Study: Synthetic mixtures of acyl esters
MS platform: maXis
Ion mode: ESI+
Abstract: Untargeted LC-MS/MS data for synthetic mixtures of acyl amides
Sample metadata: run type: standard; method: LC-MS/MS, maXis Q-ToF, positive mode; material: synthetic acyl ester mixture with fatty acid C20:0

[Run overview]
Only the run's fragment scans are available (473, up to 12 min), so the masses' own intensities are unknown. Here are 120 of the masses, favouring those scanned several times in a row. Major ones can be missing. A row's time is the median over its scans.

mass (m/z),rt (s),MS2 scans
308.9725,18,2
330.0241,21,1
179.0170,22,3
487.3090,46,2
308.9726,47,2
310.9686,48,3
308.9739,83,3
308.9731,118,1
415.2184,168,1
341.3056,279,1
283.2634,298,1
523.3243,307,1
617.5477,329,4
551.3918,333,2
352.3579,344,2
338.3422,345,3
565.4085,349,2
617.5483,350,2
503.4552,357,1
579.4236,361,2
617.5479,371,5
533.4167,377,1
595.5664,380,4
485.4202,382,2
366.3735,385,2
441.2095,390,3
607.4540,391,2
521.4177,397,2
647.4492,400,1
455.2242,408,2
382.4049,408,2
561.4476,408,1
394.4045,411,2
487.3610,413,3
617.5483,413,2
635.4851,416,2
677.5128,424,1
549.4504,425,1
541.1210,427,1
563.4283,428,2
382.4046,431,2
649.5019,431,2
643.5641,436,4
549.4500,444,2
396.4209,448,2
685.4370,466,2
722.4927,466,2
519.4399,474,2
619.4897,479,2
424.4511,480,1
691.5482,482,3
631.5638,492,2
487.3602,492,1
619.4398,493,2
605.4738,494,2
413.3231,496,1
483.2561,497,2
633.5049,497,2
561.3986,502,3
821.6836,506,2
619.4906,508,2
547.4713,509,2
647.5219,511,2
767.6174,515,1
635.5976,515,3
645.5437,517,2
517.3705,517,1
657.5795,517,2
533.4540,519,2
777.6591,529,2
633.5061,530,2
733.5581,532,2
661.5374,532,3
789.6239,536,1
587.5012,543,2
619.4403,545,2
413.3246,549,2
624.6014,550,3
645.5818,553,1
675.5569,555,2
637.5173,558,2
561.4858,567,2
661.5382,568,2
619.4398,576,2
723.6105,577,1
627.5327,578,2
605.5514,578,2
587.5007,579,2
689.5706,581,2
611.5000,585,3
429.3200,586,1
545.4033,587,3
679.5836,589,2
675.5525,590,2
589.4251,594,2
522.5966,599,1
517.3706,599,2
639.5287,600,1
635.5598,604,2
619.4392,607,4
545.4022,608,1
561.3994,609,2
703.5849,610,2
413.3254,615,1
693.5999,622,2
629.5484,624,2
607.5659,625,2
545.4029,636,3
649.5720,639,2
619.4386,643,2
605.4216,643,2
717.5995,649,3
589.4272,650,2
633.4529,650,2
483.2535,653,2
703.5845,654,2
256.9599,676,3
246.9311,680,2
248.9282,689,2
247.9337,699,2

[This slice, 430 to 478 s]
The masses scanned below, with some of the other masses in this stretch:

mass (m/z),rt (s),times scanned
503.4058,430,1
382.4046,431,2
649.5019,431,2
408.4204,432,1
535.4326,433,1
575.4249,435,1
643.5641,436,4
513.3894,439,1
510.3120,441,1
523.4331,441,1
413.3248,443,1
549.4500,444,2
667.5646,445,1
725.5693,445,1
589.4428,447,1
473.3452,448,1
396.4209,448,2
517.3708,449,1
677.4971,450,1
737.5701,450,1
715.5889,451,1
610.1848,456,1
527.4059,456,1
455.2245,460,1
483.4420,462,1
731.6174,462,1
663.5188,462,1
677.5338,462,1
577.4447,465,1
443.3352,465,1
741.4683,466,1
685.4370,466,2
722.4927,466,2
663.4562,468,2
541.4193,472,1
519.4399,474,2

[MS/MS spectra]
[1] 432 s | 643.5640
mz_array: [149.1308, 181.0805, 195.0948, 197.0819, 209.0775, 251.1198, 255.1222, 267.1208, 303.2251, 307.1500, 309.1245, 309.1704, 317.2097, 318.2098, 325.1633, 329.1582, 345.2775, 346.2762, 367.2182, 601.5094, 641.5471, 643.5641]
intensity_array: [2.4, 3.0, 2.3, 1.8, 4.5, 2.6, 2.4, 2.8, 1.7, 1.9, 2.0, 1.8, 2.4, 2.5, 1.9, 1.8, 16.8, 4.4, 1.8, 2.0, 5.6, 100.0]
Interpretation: Composition C40H76NaO4+; not identified further. A better scan would help confirm this.

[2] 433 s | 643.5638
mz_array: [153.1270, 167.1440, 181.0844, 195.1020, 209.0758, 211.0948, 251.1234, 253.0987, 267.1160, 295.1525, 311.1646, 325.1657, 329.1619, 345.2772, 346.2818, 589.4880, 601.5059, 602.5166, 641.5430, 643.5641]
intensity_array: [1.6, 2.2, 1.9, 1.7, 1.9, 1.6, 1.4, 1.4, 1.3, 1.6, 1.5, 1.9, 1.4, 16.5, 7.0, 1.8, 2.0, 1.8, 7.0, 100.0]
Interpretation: Composition C40H76NaO4+; not identified further. A better scan would help confirm this.

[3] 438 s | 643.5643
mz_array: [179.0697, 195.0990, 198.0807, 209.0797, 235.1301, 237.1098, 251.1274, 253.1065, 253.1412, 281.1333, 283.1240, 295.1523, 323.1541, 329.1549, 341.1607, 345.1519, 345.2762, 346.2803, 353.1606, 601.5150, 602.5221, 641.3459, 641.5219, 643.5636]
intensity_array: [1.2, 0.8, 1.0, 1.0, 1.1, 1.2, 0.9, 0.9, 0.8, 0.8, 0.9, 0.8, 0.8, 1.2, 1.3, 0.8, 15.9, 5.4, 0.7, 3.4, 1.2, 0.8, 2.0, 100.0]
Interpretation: Ion C40H76NaO4+, likely [M+Na]+ of C40H76O4; structure open. A better scan would help confirm this. Estimated probability 0.86.
Possible structures for C40H76O4 [M+Na]+ (probability): 10-nonadecanoyloxyhenicos-11-enoic acid, CCCCCCCCCC=CC(CCCCCCCCC(=O)O)OC(=O)CCCCCCCCCCCCCCCCCC, p=0.36 | something else, p=0.64
Peak formulas, by exact mass: m/z 195.0990 C9H16NaO3+ | m/z 235.1301 C12H20NaO3+ | m/z 237.1098 C11H18NaO4+ | m/z 253.1412 C12H22NaO4+ | m/z 345.2762 C21H38NaO2+ | m/z 601.5150 C37H70NaO4+ (loss of C3H6) | m/z 643.5636 C40H76NaO4+ (precursor)

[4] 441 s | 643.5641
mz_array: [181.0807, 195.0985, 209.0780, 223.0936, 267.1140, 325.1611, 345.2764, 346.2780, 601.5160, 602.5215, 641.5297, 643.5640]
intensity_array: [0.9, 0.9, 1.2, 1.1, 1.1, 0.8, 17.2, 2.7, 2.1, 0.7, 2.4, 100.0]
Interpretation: Ion C40H76NaO4+, likely [M+Na]+ of C40H76O4; structure open. A better scan would help confirm this. Estimated probability 0.86.
Possible structures for C40H76O4 [M+Na]+ (probability): 10-nonadecanoyloxyhenicos-11-enoic acid, CCCCCCCCCC=CC(CCCCCCCCC(=O)O)OC(=O)CCCCCCCCCCCCCCCCCC, p=0.36 | something else, p=0.64
Peak formulas, by exact mass: m/z 195.0985 C9H16NaO3+ | m/z 209.0780 C9H14NaO4+ | m/z 223.0936 C10H16NaO4+ | m/z 345.2764 C21H38NaO2+ | m/z 601.5160 C37H70NaO4+ (loss of C3H6) | m/z 643.5640 C40H76NaO4+ (precursor)

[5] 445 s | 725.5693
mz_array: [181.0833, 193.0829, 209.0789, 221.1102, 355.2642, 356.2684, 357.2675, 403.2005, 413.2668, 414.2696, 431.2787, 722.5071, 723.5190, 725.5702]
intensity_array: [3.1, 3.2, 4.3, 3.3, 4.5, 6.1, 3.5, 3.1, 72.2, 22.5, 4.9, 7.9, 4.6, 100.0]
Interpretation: Ion formula probably C44H78NaO6+. Estimated probability 0.51.
Peak formulas, by exact mass: m/z 181.0833 C8H14NaO3+ | m/z 193.0829 C9H14NaO3+ | m/z 209.0789 C9H14NaO4+ | m/z 355.2642 C24H35O2+ | m/z 413.2668 C24H38NaO4+ | m/z 431.2787 C26H39O5+ | m/z 725.5702 C44H78NaO6+ (precursor)

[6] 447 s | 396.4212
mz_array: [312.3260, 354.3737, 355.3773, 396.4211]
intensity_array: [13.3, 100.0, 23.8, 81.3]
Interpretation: Composition C26H54NO+; not identified further. Estimated probability 1.00.
Peak formulas, by exact mass: m/z 312.3260 C20H42NO+ (loss of C6H12) | m/z 354.3737 C23H48NO+ (loss of C3H6) | m/z 396.4211 C26H54NO+ (precursor)

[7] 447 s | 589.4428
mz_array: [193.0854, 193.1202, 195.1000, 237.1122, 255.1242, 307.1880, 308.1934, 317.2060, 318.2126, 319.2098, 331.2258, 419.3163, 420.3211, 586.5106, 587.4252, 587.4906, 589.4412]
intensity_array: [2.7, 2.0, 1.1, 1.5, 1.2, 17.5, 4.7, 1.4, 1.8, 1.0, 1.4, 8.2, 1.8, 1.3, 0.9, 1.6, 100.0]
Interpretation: Ion C34H62NaO6+, likely [M+Na]+ of C34H62O6; structure open. Estimated probability 0.79.
Peak formulas, by exact mass: m/z 193.0854 C11H13O3+ | m/z 193.1202 C10H18NaO2+ | m/z 237.1122 C13H17O4+ | m/z 307.1880 C16H28NaO4+ | m/z 319.2098 C16H31O6+ | m/z 419.3163 C26H43O4+ | m/z 589.4412 C34H62NaO6+ (precursor)

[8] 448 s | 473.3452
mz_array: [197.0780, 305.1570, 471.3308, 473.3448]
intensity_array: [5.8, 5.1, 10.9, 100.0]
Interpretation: Ion C24H50NaO7+, likely [M+Na]+ of C24H50O7; structure open.

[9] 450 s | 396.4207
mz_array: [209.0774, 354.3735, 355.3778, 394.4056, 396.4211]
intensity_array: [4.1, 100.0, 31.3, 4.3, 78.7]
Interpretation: Ion C26H54NO+, likely [M+H]+ of C26H53NO; structure open. A better scan would help confirm this. Estimated probability 0.81.
Possible structures for C26H53NO [M+H]+ (probability): N,N-dibutyloctadecanamide, CCCCCCCCCCCCCCCCCC(=O)N(CCCC)CCCC, p=0.07 | N,N-bis(2-methylpropyl)octadecanamide, CCCCCCCCCCCCCCCCCC(=O)N(CC(C)C)CC(C)C, p=0.03 | something else, p=0.90
Peak formulas, by exact mass: m/z 354.3735 C23H48NO+ (loss of C3H6) | m/z 396.4211 C26H54NO+ (precursor)

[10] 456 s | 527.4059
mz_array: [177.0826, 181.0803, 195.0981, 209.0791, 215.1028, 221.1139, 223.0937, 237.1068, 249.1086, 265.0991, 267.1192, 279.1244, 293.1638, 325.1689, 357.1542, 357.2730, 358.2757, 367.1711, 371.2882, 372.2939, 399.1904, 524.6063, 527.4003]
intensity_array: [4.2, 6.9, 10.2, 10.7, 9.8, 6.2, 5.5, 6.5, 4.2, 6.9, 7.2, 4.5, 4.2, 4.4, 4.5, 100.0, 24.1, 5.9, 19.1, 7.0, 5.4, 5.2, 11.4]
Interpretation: Ion formula probably C29H55N2O6+. Estimated probability 0.79.
Possible structures for C29H54N2O6 [M+H]+ (probability): CCCCCCCC=CC(=O)OC(CCCCCCC)CC(=O)NC(CO)C(=O)NC(CO)CC(C)C, p=0.13 | something else, p=0.87
Peak formulas, by exact mass: m/z 195.0981 C6H15N2O5+ | m/z 215.1028 C9H15N2O4+ | m/z 221.1139 C8H17N2O5+ | m/z 237.1068 C8H17N2O6+ | m/z 249.1086 C9H17N2O6+ | m/z 357.2730 C19H37N2O4+ | m/z 371.2882 C20H39N2O4+ | m/z 527.4003 C29H55N2O6+ (precursor)

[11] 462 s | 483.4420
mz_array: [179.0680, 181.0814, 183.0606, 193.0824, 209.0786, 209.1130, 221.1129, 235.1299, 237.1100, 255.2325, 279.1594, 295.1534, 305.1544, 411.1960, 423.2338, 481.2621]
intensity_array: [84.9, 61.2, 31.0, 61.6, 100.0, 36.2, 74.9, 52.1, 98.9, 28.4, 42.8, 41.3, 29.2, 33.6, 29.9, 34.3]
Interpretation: Ion formula probably C30H59O4+. Much of the strong signal is not assigned to this ion.

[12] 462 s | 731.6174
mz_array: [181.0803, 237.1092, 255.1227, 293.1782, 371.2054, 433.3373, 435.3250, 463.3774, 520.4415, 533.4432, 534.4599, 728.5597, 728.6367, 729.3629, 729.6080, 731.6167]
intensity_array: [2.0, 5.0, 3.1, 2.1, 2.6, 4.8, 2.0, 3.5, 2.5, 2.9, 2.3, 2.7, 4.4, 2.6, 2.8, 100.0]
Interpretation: Ion formula probably C44H84NaO6+. A better scan would help confirm this.

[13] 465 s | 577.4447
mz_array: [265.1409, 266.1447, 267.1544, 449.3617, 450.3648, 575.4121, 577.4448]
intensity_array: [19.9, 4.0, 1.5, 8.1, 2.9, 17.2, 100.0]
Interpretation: Ion C33H62NaO6+, likely [M+Na]+ of C33H62O6; structure open. A better scan would help confirm this. Estimated probability 0.72.
Peak formulas, by exact mass: m/z 265.1409 C13H22NaO4+ | m/z 449.3617 C28H49O4+ | m/z 577.4448 C33H62NaO6+ (precursor)

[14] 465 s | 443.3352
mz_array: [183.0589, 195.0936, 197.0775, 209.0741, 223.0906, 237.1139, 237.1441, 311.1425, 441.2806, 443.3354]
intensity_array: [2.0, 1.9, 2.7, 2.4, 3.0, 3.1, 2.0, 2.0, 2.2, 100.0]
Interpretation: Likely siloxane background ion. A better scan would help confirm this. Estimated probability 0.93.

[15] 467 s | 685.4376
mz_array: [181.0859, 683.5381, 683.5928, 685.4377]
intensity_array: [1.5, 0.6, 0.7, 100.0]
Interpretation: Composition C42H63NaO4P+; not identified further. This ion alone may not settle the call.

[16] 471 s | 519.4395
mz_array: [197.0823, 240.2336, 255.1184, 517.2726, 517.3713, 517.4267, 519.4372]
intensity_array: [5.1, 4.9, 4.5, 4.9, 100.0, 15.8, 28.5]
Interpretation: Ion formula probably C31H60NaO4+. This ion alone may not settle the call. Much of the strong signal is not assigned to this ion.

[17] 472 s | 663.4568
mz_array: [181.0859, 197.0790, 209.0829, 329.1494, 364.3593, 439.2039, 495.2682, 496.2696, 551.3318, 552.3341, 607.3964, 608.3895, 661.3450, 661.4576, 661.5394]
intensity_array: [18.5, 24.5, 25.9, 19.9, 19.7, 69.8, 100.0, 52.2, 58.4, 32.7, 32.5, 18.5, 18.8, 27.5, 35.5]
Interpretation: Ion formula probably C42H64O4P+. A better scan would help confirm this.

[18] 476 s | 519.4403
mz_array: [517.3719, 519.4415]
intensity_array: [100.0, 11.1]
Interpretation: Ion formula probably C31H60NaO4+. This ion alone may not settle the call. Much of the strong signal is not assigned to this ion.

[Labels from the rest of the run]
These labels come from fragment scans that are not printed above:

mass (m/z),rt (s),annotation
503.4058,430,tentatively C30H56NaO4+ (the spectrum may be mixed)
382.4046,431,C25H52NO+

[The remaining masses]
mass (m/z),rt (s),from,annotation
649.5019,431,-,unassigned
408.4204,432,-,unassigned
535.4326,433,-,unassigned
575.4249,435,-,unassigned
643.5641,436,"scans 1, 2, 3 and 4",probably C40H76O4 [M+Na]+
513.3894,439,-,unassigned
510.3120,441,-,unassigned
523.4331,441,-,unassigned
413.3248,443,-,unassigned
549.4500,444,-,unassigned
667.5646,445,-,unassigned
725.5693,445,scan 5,tentatively C44H78NaO6+
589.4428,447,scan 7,probably C34H62O6 [M+Na]+
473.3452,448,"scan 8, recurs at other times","probably C24H50O7 [M+Na]+ (perhaps background, or a peak's tail)"
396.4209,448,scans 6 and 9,probably C26H53NO [M+H]+
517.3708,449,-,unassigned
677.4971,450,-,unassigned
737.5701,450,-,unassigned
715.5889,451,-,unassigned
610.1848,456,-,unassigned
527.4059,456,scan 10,tentatively C29H55N2O6+
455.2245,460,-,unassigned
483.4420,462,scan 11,tentatively C30H59O4+ (the spectrum may be mixed)
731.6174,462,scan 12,tentatively C44H84NaO6+
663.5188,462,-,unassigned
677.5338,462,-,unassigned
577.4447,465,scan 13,probably C33H62O6 [M+Na]+
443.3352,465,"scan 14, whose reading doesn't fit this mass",unassigned
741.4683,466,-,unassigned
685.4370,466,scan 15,probably C42H63NaO4P+
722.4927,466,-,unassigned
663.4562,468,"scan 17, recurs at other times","tentatively C42H64O4P+ (perhaps background, or a peak's tail)"
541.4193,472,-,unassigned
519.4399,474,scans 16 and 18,tentatively C31H60NaO4+ (the spectrum may be mixed)